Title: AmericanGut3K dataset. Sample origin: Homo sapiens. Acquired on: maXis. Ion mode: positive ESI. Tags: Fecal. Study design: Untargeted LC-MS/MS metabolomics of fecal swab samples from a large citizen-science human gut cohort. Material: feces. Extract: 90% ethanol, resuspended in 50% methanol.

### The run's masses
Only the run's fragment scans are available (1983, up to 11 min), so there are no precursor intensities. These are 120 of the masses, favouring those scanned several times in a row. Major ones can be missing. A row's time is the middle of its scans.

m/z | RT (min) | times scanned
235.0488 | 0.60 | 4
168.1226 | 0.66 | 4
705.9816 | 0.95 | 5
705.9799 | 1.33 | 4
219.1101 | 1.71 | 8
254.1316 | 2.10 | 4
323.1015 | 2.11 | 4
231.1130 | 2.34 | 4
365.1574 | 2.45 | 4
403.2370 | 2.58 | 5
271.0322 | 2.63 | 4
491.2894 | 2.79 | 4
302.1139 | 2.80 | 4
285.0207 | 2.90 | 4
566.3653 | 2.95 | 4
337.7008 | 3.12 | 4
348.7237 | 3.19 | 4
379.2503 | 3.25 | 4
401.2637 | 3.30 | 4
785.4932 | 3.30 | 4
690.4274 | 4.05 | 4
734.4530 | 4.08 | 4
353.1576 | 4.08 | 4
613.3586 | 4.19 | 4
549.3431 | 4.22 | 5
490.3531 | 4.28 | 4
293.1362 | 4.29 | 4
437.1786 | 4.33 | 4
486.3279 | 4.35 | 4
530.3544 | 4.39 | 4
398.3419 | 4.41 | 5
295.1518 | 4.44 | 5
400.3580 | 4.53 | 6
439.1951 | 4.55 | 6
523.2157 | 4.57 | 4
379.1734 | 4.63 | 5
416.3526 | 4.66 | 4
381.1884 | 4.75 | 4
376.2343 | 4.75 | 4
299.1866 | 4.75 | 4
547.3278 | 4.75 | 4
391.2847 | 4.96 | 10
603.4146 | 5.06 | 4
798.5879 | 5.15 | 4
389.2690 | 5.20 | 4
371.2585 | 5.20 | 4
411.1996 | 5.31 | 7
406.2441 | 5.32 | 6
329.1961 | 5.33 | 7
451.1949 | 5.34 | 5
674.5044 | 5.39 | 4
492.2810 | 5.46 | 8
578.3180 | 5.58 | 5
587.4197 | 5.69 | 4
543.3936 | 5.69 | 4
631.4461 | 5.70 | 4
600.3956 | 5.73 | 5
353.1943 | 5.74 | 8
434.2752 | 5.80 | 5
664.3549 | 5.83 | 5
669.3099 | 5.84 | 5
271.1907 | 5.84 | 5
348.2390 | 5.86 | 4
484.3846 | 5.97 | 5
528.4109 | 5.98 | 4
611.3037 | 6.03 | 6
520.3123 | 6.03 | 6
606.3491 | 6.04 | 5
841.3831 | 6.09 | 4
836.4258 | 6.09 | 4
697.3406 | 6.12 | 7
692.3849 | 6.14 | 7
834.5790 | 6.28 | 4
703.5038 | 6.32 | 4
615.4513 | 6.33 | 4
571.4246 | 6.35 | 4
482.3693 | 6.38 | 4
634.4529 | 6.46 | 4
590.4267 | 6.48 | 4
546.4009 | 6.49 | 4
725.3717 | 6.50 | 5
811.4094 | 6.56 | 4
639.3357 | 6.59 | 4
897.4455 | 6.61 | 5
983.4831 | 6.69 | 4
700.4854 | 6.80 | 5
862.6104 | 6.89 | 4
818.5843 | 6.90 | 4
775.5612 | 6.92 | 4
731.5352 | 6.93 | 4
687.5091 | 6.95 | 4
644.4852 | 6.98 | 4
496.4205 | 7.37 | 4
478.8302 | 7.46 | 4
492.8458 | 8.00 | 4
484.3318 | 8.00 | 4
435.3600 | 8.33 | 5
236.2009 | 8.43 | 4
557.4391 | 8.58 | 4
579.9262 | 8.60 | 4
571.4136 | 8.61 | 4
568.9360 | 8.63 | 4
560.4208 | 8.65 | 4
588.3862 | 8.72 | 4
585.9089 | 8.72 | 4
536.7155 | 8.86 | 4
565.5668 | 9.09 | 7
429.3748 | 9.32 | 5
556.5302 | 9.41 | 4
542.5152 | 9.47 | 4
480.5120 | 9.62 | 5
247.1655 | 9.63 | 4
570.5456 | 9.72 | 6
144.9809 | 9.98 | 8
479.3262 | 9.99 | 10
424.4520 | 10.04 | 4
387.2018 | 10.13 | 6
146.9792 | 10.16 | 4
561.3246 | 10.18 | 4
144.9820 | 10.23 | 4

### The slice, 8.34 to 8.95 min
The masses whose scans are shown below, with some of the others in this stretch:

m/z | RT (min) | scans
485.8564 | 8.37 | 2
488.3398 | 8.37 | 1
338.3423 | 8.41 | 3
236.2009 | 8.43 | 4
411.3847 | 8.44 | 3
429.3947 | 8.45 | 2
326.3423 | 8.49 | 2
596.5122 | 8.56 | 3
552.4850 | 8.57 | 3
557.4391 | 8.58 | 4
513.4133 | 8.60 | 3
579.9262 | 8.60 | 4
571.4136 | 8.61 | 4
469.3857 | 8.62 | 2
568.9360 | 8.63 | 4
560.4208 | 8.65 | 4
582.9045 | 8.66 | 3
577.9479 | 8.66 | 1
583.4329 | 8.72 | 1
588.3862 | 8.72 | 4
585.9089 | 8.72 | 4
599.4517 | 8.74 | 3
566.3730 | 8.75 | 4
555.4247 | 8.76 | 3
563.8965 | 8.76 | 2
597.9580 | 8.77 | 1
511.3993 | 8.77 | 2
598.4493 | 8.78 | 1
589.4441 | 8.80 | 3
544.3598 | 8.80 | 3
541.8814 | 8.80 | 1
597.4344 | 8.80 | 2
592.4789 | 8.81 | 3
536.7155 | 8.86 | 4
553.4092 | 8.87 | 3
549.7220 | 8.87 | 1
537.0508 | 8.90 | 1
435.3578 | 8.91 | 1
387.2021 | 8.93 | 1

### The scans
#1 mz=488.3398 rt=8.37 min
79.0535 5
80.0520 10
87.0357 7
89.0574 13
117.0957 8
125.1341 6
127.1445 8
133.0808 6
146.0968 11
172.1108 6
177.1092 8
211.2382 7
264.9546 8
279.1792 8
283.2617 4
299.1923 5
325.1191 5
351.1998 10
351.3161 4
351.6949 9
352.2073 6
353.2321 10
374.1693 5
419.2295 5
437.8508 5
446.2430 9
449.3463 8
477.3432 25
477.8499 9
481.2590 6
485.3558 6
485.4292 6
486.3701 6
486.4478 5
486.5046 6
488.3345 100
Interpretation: Small ions: 146.0968 C10H12N+, 79.0535 C6H7+.

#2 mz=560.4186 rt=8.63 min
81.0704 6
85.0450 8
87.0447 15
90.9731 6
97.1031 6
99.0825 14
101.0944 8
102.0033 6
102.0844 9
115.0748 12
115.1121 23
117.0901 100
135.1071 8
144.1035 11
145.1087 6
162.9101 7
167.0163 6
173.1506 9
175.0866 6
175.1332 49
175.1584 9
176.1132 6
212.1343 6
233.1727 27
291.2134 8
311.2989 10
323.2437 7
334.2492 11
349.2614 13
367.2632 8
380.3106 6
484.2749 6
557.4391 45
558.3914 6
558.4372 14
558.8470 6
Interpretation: Small ions: 115.1121 C7H15O+, 87.0447 C4H7O2+, 81.0704 C6H9+.

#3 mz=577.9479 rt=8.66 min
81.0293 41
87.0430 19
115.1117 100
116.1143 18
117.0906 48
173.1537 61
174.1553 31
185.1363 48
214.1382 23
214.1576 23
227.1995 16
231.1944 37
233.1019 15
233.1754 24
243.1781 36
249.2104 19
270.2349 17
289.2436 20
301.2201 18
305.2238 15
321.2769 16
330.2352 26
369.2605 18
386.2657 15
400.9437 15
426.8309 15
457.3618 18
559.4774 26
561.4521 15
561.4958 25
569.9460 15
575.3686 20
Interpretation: Small ions: 173.1537 C10H21O2+, 87.0430 C4H7O2+.

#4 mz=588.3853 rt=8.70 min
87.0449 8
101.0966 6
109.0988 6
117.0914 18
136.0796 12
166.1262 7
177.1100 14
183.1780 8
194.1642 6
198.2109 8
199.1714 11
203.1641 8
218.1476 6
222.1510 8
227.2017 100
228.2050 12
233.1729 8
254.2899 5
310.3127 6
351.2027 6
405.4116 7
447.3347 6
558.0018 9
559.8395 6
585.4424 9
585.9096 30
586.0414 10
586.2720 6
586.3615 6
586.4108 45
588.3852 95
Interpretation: Small ions: 117.0914 C6H13O2+, 101.0966 C6H13O+, 87.0449 C4H7O2+.

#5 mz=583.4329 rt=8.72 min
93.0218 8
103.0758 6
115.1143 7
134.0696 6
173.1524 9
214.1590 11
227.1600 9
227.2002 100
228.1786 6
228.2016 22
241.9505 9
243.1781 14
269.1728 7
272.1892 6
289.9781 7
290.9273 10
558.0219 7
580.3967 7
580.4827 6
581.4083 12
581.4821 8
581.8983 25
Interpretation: Tentatively 2-[2-[2-(2-dodecoxyethoxy)ethoxy]ethoxy]ethyl dodecanoate, CCCCCCCCCCCCOCCOCCOCCOCCOC(=O)CCCCCCCCCCC or a related isomer (C32H64O6, [M+K]+). This scan alone may not settle the call. (p = 0.69).
Peaks: 269.1728: C15H25O4+ | 227.2002: C14H27O2+ | 173.1524: C10H21O2+ | 103.0758: C5H11O2+

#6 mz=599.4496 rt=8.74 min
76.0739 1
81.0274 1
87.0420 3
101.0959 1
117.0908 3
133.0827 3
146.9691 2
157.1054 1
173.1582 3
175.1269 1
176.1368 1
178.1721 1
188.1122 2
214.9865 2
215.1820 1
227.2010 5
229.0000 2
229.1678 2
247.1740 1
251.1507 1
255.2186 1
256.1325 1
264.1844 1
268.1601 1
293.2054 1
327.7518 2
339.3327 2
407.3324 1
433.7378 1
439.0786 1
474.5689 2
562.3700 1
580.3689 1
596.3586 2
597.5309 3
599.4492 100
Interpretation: Best ion formula, uncertain: C34H63O8+. This scan alone may not settle the call.

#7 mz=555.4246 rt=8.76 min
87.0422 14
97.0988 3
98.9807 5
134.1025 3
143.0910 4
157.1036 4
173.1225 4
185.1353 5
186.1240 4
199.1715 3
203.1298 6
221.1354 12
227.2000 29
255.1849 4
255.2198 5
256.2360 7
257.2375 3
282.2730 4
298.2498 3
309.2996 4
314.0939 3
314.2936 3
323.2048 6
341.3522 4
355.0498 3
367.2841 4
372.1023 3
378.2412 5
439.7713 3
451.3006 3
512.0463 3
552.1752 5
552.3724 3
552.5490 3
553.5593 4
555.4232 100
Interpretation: Best ion formula, uncertain: C30H60NaO7+. This scan alone may not settle the call.

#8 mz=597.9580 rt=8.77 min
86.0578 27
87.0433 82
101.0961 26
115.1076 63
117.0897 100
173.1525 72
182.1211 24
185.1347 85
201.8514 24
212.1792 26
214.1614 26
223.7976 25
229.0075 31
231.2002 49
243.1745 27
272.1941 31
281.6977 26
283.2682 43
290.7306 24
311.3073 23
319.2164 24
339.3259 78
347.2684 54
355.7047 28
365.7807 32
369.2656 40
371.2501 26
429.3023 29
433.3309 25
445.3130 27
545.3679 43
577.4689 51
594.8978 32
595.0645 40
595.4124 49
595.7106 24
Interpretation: Small ions: 101.0961 C6H13O+, 87.0433 C4H7O2+.

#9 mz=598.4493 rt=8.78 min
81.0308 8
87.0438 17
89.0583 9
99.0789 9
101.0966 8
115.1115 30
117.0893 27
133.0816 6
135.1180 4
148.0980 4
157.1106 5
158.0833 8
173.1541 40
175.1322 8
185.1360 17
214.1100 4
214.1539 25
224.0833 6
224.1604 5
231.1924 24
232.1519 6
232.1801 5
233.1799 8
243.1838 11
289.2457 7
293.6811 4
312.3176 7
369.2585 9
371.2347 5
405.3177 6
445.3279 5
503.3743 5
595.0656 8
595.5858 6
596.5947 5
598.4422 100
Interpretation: Best ion formula, uncertain: C30H64NO10+. This scan alone may not settle the call.

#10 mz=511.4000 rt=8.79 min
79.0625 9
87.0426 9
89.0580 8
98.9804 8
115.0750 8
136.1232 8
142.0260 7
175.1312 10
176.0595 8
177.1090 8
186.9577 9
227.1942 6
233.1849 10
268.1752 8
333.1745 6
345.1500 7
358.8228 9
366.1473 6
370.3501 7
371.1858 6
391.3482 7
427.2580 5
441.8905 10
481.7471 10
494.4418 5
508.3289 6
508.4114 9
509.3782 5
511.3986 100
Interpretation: Best ion formula, uncertain: C28H56NaO6+. This scan alone may not settle the call.

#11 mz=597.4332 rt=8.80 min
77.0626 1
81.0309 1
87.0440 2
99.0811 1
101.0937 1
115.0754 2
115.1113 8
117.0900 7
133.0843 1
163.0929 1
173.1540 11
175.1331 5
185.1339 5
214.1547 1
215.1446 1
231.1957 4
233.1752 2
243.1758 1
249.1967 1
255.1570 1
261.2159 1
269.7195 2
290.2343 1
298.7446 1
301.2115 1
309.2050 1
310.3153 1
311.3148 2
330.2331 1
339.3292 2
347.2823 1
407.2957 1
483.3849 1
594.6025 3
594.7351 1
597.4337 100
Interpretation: Best ion formula, uncertain: C32H62NaO8+. Another ion of the same compound would help confirm this. (p = 0.67).
Peaks: 597.4337: C32H62NaO8+ precursor | 233.1752: C12H25O4+ | 231.1957: C13H27O3+ | 175.1331: C9H19O3+ | 173.1540: C10H21O2+ | 117.0900: C6H13O2+ | 115.1113: C7H15O+ | 115.0754: C6H11O2+ | 99.0811: C6H11O+ | 87.0440: C4H7O2+ | 81.0309: C3H6NaO+

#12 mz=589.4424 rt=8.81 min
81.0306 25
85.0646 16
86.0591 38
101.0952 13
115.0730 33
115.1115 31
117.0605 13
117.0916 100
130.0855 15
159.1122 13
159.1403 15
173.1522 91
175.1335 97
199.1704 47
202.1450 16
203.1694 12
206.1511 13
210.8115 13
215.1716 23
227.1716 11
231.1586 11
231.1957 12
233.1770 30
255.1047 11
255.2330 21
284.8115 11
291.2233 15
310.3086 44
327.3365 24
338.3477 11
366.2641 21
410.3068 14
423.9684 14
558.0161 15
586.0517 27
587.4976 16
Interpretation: Elutes with scan 5, and the two masses fit one molecule, C32H64O6, as [M+K]+ there and [M+2Na-H]+ here. From this scan alone: Best ion formula, uncertain: C36H61O6+. This scan alone may not settle the call.

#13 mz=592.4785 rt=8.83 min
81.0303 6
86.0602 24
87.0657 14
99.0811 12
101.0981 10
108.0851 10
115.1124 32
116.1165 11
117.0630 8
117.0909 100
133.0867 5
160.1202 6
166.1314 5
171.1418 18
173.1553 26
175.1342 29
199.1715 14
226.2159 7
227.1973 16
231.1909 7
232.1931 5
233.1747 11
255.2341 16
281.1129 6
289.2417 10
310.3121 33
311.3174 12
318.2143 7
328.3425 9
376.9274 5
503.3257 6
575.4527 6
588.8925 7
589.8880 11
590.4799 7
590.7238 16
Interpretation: Best ion formula, uncertain: C32H66NO8+. This scan alone may not settle the call. (p = 0.77).
Peaks: 575.4527: C32H63O8+ | 233.1747: C12H25O4+ | 226.2159: C14H28NO+ | 175.1342: C12H17N+• | 117.0909: C6H13O2+ | 115.1124: C7H15O+ | 99.0811: C6H11O+

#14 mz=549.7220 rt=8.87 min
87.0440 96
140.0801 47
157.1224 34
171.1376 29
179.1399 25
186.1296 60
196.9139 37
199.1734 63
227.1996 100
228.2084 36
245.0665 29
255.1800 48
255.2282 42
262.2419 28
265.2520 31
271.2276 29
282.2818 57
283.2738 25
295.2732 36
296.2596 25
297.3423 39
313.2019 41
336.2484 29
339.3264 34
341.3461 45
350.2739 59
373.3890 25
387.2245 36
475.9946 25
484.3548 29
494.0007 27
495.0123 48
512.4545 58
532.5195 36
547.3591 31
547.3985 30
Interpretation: Small ions: 157.1224 C9H17O2+, 87.0440 C4H7O2+.

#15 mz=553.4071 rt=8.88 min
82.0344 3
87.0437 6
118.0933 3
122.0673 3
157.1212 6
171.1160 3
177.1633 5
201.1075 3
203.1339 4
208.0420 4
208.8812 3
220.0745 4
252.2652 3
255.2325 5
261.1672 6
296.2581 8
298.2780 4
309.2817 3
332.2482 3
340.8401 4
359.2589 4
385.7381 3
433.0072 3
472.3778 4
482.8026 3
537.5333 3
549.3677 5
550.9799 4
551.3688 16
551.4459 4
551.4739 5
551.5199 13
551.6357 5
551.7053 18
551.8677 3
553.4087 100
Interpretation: Best ion formula, uncertain: C30H58NaO7+. Another ion of the same compound would help confirm this.

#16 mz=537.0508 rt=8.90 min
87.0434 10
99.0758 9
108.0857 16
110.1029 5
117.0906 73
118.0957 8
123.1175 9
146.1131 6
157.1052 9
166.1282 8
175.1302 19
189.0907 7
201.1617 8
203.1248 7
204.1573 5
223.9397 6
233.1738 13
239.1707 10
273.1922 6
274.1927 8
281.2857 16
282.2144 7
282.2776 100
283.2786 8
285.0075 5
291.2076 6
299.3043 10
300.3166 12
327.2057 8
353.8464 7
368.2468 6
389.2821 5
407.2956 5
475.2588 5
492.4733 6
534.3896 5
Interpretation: Small ions: 123.1175 C9H15+, 87.0434 C4H7O2+.

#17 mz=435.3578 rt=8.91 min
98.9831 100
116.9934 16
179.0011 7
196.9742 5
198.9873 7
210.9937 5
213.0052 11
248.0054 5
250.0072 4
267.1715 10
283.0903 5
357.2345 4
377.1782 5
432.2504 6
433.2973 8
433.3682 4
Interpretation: Tentatively Tris(2-ethylhexyl)phosphate, CCCCC(CC)COP(=O)(OCC(CC)CCCC)OCC(CC)CCCC or a related isomer (C24H51O4P, [M+H]+). (p = 0.52).
Chance of each structure for C24H51O4P [M+H]+: Tris(2-ethylhexyl)phosphate, CCCCC(CC)COP(=O)(OCC(CC)CCCC)OCC(CC)CCCC, p=34% | not listed, p=66%
Peaks: 267.1715: C12H28O4P+ | 98.9831: H4O4P+

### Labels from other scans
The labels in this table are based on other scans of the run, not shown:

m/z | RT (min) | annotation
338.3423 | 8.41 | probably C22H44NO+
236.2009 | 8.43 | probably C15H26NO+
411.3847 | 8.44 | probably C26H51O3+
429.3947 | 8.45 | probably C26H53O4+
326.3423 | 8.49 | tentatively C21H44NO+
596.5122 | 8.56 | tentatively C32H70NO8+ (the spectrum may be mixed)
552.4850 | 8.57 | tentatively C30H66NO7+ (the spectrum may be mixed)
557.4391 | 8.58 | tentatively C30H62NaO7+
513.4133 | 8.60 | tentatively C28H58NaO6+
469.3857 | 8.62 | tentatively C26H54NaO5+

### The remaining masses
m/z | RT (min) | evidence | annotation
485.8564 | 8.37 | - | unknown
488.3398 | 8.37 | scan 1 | unknown
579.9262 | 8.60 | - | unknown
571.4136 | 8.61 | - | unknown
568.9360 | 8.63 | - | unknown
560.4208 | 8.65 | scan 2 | unknown
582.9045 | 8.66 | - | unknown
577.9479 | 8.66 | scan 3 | unknown
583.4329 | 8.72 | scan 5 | tentatively 2-[2-[2-(2-dodecoxyethoxy)ethoxy]ethoxy]ethyl dodecanoate or an isomer, C32H64O6 [M+K]+, usually a lab contaminant
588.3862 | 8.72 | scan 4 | unknown
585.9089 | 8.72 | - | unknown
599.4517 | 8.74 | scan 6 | tentatively C34H63O8+
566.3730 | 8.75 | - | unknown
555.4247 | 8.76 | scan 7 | tentatively C30H60NaO7+
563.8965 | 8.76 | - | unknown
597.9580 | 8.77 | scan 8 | unknown
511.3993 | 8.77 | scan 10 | tentatively C28H56NaO6+
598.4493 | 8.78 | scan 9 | tentatively C30H64NO10+
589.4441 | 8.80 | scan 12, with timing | tentatively C36H61O6+, though it may just be [M+2Na-H]+ of the molecule that gives 583.4329 (C32H64O6), usually a lab contaminant
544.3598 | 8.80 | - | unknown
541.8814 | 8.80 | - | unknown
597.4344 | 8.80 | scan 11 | tentatively C32H62NaO8+
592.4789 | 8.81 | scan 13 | tentatively C32H66NO8+
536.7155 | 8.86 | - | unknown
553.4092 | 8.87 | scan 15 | tentatively C30H58NaO7+
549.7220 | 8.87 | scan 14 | unknown
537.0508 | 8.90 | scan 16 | unknown
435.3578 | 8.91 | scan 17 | tentatively Tris(2-ethylhexyl)phosphate or an isomer, C24H51O4P [M+H]+, usually a lab contaminant
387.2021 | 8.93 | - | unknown